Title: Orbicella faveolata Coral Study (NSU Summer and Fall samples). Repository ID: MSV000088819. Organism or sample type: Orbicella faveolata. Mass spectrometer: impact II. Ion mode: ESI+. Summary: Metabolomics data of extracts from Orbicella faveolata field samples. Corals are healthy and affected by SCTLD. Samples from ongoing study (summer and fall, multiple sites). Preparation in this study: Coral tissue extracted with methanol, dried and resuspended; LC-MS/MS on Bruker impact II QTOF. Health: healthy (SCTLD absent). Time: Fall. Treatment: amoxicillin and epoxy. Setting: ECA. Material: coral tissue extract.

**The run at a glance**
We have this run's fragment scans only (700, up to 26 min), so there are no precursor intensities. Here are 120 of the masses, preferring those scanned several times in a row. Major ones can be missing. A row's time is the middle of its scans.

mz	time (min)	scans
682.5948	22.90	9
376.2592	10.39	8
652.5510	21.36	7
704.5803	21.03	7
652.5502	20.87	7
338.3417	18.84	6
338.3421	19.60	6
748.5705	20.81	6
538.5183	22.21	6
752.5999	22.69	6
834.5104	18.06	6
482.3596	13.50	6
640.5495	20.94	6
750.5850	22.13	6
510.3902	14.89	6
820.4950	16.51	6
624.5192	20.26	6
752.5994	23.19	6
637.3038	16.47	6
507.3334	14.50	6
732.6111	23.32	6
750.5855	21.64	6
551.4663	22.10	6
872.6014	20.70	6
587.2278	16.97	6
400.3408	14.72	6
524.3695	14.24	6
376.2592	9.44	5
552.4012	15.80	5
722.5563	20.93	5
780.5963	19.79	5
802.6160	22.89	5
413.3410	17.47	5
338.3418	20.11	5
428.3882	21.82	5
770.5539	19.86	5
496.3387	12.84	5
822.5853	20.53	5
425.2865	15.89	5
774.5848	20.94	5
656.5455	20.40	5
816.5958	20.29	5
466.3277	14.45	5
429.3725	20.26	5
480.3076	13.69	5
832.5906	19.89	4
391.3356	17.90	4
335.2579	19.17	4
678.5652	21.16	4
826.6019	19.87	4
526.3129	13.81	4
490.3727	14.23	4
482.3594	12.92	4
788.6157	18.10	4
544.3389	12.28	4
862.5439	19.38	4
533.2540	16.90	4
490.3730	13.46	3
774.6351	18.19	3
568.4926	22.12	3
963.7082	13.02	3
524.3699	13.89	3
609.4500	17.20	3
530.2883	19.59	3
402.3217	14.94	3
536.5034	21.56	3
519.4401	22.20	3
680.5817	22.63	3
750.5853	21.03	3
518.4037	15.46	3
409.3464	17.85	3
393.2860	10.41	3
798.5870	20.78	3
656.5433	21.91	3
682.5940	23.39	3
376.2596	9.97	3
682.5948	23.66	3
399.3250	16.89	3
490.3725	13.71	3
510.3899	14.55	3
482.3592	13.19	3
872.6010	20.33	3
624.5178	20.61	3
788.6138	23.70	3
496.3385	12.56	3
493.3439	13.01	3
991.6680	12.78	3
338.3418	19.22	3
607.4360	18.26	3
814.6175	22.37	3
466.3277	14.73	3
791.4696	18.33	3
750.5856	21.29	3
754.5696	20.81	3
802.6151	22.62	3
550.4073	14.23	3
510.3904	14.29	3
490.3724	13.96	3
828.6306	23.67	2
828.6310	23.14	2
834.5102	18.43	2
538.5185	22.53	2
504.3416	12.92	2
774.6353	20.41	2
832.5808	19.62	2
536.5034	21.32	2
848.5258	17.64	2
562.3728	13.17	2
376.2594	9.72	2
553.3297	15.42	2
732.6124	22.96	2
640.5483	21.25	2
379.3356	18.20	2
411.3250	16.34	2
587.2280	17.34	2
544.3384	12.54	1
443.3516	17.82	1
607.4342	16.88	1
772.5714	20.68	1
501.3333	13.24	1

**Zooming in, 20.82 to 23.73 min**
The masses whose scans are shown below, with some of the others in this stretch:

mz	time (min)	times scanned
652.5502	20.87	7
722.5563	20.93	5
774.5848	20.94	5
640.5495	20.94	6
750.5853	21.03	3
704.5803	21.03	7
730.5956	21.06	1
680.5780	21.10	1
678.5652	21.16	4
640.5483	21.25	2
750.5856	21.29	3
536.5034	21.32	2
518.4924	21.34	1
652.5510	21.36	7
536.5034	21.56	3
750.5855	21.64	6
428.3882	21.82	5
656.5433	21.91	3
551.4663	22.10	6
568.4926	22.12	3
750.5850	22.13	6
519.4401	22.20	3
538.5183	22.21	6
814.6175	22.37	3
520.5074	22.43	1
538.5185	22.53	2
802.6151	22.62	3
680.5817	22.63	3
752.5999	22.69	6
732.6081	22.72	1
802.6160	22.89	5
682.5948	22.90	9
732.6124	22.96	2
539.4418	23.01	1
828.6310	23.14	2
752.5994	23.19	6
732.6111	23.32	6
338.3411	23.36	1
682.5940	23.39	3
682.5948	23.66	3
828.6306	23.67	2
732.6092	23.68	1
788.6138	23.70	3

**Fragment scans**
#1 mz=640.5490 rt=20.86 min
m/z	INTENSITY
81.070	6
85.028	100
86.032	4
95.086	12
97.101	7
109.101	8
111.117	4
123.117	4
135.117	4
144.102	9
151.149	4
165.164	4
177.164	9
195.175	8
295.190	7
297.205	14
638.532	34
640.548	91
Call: Precursor ion composition C38H74NO6+; no structure assigned.
Peak formulas, by exact mass: 640.548 precursor; 297.205 C17H29O4+; 295.190 C17H27O4+; 195.175 C13H23O+; 177.164 C13H21+; 123.117 C9H15+; 109.101 C8H13+; 97.101 C7H13+; 95.086 C7H11+; 85.028 C4H5O2+; 81.070 C6H9+

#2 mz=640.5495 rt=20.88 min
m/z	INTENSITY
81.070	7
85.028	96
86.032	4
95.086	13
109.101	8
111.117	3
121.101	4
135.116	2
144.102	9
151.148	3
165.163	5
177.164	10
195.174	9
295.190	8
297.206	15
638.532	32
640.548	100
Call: Formula only (level 4): ion C38H74NO6+; adduct uncertain.
Peak formulas, by exact mass: 640.548 precursor; 297.206 C17H29O4+; 295.190 C17H27O4+; 195.174 C13H23O+; 177.164 C13H21+; 165.163 C12H21+; 121.101 C9H13+; 109.101 C8H13+; 95.086 C7H11+; 85.028 C4H5O2+; 81.070 C6H9+

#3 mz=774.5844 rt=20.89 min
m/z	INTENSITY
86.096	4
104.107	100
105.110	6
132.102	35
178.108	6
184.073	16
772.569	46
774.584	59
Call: Ion formula probably C46H80NO8+.
Peak formulas, by exact mass: 774.584 precursor; 178.108 C7H16NO4+; 132.102 C6H14NO2+; 104.107 C5H14NO+; 86.096 C5H12N+

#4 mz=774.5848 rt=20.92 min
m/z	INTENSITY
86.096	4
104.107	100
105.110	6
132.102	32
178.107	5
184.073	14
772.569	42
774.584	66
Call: Ion formula probably C46H80NO8+.
Peak formulas, by exact mass: 774.584 precursor; 178.107 C7H16NO4+; 132.102 C6H14NO2+; 104.107 C5H14NO+; 86.096 C5H12N+

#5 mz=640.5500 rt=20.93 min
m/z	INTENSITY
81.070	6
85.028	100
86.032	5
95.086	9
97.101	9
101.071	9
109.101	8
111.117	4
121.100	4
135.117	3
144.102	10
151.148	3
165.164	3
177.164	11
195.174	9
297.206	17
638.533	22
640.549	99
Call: Formula only (level 4): ion C38H74NO6+; adduct uncertain.
Peak formulas, by exact mass: 640.549 precursor; 297.206 C17H29O4+; 195.174 C13H23O+; 177.164 C13H21+; 111.117 C8H15+; 109.101 C8H13+; 97.101 C7H13+; 95.086 C7H11+; 85.028 C4H5O2+; 81.070 C6H9+

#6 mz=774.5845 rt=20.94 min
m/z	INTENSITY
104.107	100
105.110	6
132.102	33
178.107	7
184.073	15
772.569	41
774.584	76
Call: Ion formula probably C46H80NO8+.
Peak formulas, by exact mass: 774.584 precursor; 178.107 C7H16NO4+; 132.102 C6H14NO2+; 104.107 C5H14NO+

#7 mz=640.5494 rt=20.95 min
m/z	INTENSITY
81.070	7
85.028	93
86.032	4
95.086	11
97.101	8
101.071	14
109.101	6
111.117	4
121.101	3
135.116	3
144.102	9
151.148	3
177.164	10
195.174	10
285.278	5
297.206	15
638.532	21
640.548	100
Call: Level 4: C38H74NO6+.
Peak formulas, by exact mass: 640.548 precursor; 297.206 C17H29O4+; 285.278 C18H37O2+; 195.174 C13H23O+; 177.164 C13H21+; 111.117 C8H15+; 109.101 C8H13+; 97.101 C7H13+; 95.086 C7H11+; 85.028 C4H5O2+; 81.070 C6H9+

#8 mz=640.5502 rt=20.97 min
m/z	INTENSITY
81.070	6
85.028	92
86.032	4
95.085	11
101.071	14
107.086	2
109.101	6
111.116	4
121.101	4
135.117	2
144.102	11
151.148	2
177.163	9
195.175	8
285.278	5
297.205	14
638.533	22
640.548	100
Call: Formula only (level 4): ion C38H74NO6+; adduct uncertain.
Peak formulas, by exact mass: 640.548 precursor; 297.205 C17H29O4+; 285.278 C18H37O2+; 195.175 C13H23O+; 177.163 C13H21+; 121.101 C9H13+; 109.101 C8H13+; 95.085 C7H11+; 85.028 C4H5O2+; 81.070 C6H9+

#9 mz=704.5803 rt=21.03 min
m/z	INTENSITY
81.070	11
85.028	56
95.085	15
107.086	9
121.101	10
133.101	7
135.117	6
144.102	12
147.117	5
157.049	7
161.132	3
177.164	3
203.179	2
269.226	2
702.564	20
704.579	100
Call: Formula only (level 4): ion C43H78NO6+; adduct uncertain.
Peak formulas, by exact mass: 704.579 precursor; 177.164 C13H21+; 161.132 C12H17+; 157.049 C7H9O4+; 147.117 C11H15+; 135.117 C10H15+; 133.101 C10H13+; 121.101 C9H13+; 107.086 C8H11+; 95.085 C7H11+; 85.028 C4H5O2+; 81.070 C6H9+

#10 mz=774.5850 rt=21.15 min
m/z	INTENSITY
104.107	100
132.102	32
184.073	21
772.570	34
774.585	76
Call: Ion formula probably C46H80NO8+.
Peak formulas, by exact mass: 774.585 precursor; 132.102 C6H14NO2+; 104.107 C5H14NO+

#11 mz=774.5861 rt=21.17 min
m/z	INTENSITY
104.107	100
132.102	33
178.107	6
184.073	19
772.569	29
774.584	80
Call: Ion formula probably C46H80NO8+.
Peak formulas, by exact mass: 774.584 precursor; 178.107 C7H16NO4+; 132.102 C6H14NO2+; 104.107 C5H14NO+

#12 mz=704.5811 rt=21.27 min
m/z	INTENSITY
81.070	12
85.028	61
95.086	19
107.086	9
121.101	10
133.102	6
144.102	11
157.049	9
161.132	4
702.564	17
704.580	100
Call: Level 4: C43H78NO6+.
Peak formulas, by exact mass: 704.580 precursor; 161.132 C12H17+; 157.049 C7H9O4+; 133.102 C10H13+; 121.101 C9H13+; 107.086 C8H11+; 95.086 C7H11+; 85.028 C4H5O2+; 81.070 C6H9+

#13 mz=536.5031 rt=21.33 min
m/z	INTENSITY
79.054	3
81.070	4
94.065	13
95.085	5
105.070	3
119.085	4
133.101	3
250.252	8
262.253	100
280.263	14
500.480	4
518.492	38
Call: Likely formula C34H65NO3 ([M+H]+, ion C34H66NO3+).
Peak formulas, by exact mass: 518.492 C34H64NO2+ (H2O lost); 500.480 C34H62NO+ (2 H2O lost); 280.263 C18H34NO+; 262.253 C18H32N+; 250.252 C17H32N+; 95.085 C7H11+; 94.065 C6H8N+

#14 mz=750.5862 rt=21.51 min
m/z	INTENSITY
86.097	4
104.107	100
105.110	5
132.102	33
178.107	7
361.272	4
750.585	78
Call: The ion is C44H80NO8+.
Peak formulas, by exact mass: 750.585 precursor; 361.272 C23H37O3+; 178.107 C7H16NO4+; 132.102 C6H14NO2+; 104.107 C5H14NO+

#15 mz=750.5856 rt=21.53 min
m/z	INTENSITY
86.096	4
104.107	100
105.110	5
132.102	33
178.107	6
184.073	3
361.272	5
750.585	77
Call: The ion is C44H80NO8+.
Peak formulas, by exact mass: 750.585 precursor; 361.272 C23H37O3+; 178.107 C7H16NO4+; 132.102 C6H14NO2+; 104.107 C5H14NO+; 86.096 C5H12N+

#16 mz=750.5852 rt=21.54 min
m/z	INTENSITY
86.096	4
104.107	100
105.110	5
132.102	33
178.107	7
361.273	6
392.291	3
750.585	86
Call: The ion is C44H80NO8+.
Peak formulas, by exact mass: 750.585 precursor; 361.273 C23H37O3+; 178.107 C7H16NO4+; 132.102 C6H14NO2+; 104.107 C5H14NO+; 86.096 C5H12N+

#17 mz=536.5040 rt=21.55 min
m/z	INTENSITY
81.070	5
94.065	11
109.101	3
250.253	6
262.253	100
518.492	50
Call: Likely formula C34H65NO3 ([M+H]+, ion C34H66NO3+).
Peak formulas, by exact mass: 518.492 C34H64NO2+ (H2O lost); 262.253 C18H32N+; 250.253 C17H32N+; 94.065 C6H8N+; 81.070 C6H9+

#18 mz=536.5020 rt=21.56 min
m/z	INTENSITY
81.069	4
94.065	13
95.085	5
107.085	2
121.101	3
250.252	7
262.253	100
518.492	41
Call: Likely formula C34H65NO3 ([M+H]+, ion C34H66NO3+).
Peak formulas, by exact mass: 518.492 C34H64NO2+ (H2O lost); 262.253 C18H32N+; 250.252 C17H32N+; 95.085 C7H11+; 94.065 C6H8N+; 81.069 C6H9+

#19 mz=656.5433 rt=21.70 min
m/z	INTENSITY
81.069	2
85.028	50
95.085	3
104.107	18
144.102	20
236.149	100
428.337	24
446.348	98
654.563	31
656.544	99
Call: DGTS or DGTA betaine lipid; DGTS 28:0; C38H73NO7; [M+H]+.
Peak formulas, by exact mass: 656.544 precursor; 446.348 C24H48NO6+; 428.337 C24H46NO5+; 236.149 C10H22NO5+; 144.102 C7H14NO2+; 85.028 C4H5O2+

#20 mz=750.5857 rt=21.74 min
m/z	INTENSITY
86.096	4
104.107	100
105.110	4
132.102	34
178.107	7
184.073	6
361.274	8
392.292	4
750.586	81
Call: The ion is C44H80NO8+.
Peak formulas, by exact mass: 750.586 precursor; 361.274 C23H37O3+; 178.107 C7H16NO4+; 132.102 C6H14NO2+; 104.107 C5H14NO+

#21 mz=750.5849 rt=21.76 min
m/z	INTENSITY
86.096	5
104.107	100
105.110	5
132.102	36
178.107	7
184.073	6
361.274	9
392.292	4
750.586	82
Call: The ion is C44H80NO8+.
Peak formulas, by exact mass: 750.586 precursor; 361.274 C23H37O3+; 178.107 C7H16NO4+; 132.102 C6H14NO2+; 104.107 C5H14NO+; 86.096 C5H12N+

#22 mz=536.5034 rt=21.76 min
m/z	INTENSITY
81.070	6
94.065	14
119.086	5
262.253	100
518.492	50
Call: Likely formula C34H65NO3 ([M+H]+, ion C34H66NO3+).
Peak formulas, by exact mass: 518.492 C34H64NO2+ (H2O lost); 262.253 C18H32N+; 119.086 C9H11+; 94.065 C6H8N+; 81.070 C6H9+

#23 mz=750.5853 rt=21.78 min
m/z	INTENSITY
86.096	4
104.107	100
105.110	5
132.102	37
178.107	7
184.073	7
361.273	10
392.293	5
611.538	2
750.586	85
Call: The ion is C44H80NO8+. Likely class: Glycerolipids.
Peak formulas, by exact mass: 750.586 precursor; 392.293 C27H38NO+; 361.273 C23H37O3+; 178.107 C7H16NO4+; 132.102 C6H14NO2+; 104.107 C5H14NO+; 86.096 C5H12N+

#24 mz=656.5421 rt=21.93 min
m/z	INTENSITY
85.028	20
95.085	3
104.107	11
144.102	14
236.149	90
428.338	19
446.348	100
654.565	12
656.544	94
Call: DGTS or DGTA betaine lipid; DGTS 28:0; C38H73NO7; [M+H]+.
Peak formulas, by exact mass: 656.544 precursor; 446.348 C24H48NO6+; 428.338 C24H46NO5+; 236.149 C10H22NO5+; 144.102 C7H14NO2+; 85.028 C4H5O2+

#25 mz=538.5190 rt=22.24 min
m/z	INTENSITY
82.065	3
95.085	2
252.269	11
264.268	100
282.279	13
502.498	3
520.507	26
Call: The fragments point to ceramide: Cer 18:1;O2/16:0, C34H67NO3, [M+H]+.
Peak formulas, by exact mass: 520.507 C34H66NO2+ (H2O lost); 282.279 C18H36NO+; 264.268 C18H34N+; 252.269 C17H34N+

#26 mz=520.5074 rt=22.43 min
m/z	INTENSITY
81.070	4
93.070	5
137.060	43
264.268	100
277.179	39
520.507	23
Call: Lipid: Cer 18:1;O2/16:0 (C34H67NO3, [M+H-H2O]+).
Peak formulas, by exact mass: 520.507 precursor; 264.268 C18H34N+; 137.060 C8H9O2+; 93.070 C7H9+; 81.070 C6H9+

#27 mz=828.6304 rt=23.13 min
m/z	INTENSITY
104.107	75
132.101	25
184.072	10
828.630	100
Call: Ion formula probably C50H86NO8+.
Peak formulas, by exact mass: 828.630 precursor; 132.101 C6H14NO2+; 104.107 C5H14NO+

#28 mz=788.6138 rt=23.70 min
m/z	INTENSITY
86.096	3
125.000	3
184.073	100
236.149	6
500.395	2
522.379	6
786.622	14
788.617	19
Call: PC 36:1, C44H86NO8P, [M+H]+; phosphatidylcholine by its class-specific fragments.
Peak formulas, by exact mass: 788.617 precursor; 236.149 C10H22NO5+

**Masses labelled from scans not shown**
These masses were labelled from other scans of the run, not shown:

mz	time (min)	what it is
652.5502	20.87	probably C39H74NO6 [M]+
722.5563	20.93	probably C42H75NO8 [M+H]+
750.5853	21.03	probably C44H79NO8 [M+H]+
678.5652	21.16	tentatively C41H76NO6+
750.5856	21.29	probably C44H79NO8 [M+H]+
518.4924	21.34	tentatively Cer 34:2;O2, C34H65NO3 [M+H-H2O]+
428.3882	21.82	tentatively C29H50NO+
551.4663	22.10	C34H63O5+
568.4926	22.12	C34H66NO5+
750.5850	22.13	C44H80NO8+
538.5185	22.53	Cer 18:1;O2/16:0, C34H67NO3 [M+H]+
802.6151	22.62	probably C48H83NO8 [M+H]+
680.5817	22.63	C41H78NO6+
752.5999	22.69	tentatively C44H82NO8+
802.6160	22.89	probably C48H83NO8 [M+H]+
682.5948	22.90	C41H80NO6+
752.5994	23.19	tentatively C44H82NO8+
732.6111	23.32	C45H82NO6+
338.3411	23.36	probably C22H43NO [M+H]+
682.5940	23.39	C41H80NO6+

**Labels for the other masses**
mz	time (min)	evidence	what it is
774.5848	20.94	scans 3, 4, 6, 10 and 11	tentatively C46H80NO8+
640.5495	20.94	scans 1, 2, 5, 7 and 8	C38H74NO6+
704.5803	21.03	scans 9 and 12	C43H78NO6+
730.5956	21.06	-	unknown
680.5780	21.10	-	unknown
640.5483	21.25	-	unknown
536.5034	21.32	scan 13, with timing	probably [M+H]+ of the molecule that gives 518.4924 (tentatively Cer 34:2;O2)
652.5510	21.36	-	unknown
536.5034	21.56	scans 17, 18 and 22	probably C34H65NO3 [M+H]+
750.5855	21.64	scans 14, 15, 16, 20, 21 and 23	C44H80NO8+
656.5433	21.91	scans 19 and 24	DGTS 28:0, C38H73NO7 [M+H]+
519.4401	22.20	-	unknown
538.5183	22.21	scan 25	Cer 18:1;O2/16:0, C34H67NO3 [M+H]+
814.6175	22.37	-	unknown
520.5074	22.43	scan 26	Cer 18:1;O2/16:0, C34H67NO3 [M+H-H2O]+
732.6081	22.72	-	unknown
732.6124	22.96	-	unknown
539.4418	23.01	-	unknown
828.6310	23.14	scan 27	tentatively C50H86NO8+
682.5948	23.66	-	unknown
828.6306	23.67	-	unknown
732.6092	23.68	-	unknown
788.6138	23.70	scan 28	PC 36:1, C44H86NO8P [M+H]+

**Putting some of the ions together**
- At 21.34 min, 2 masses probably come from one molecule, tentatively Cer 34:2;O2 (C34H65NO3): 518.4924 [M+H-H2O]+ and 536.5034 [M+H]+.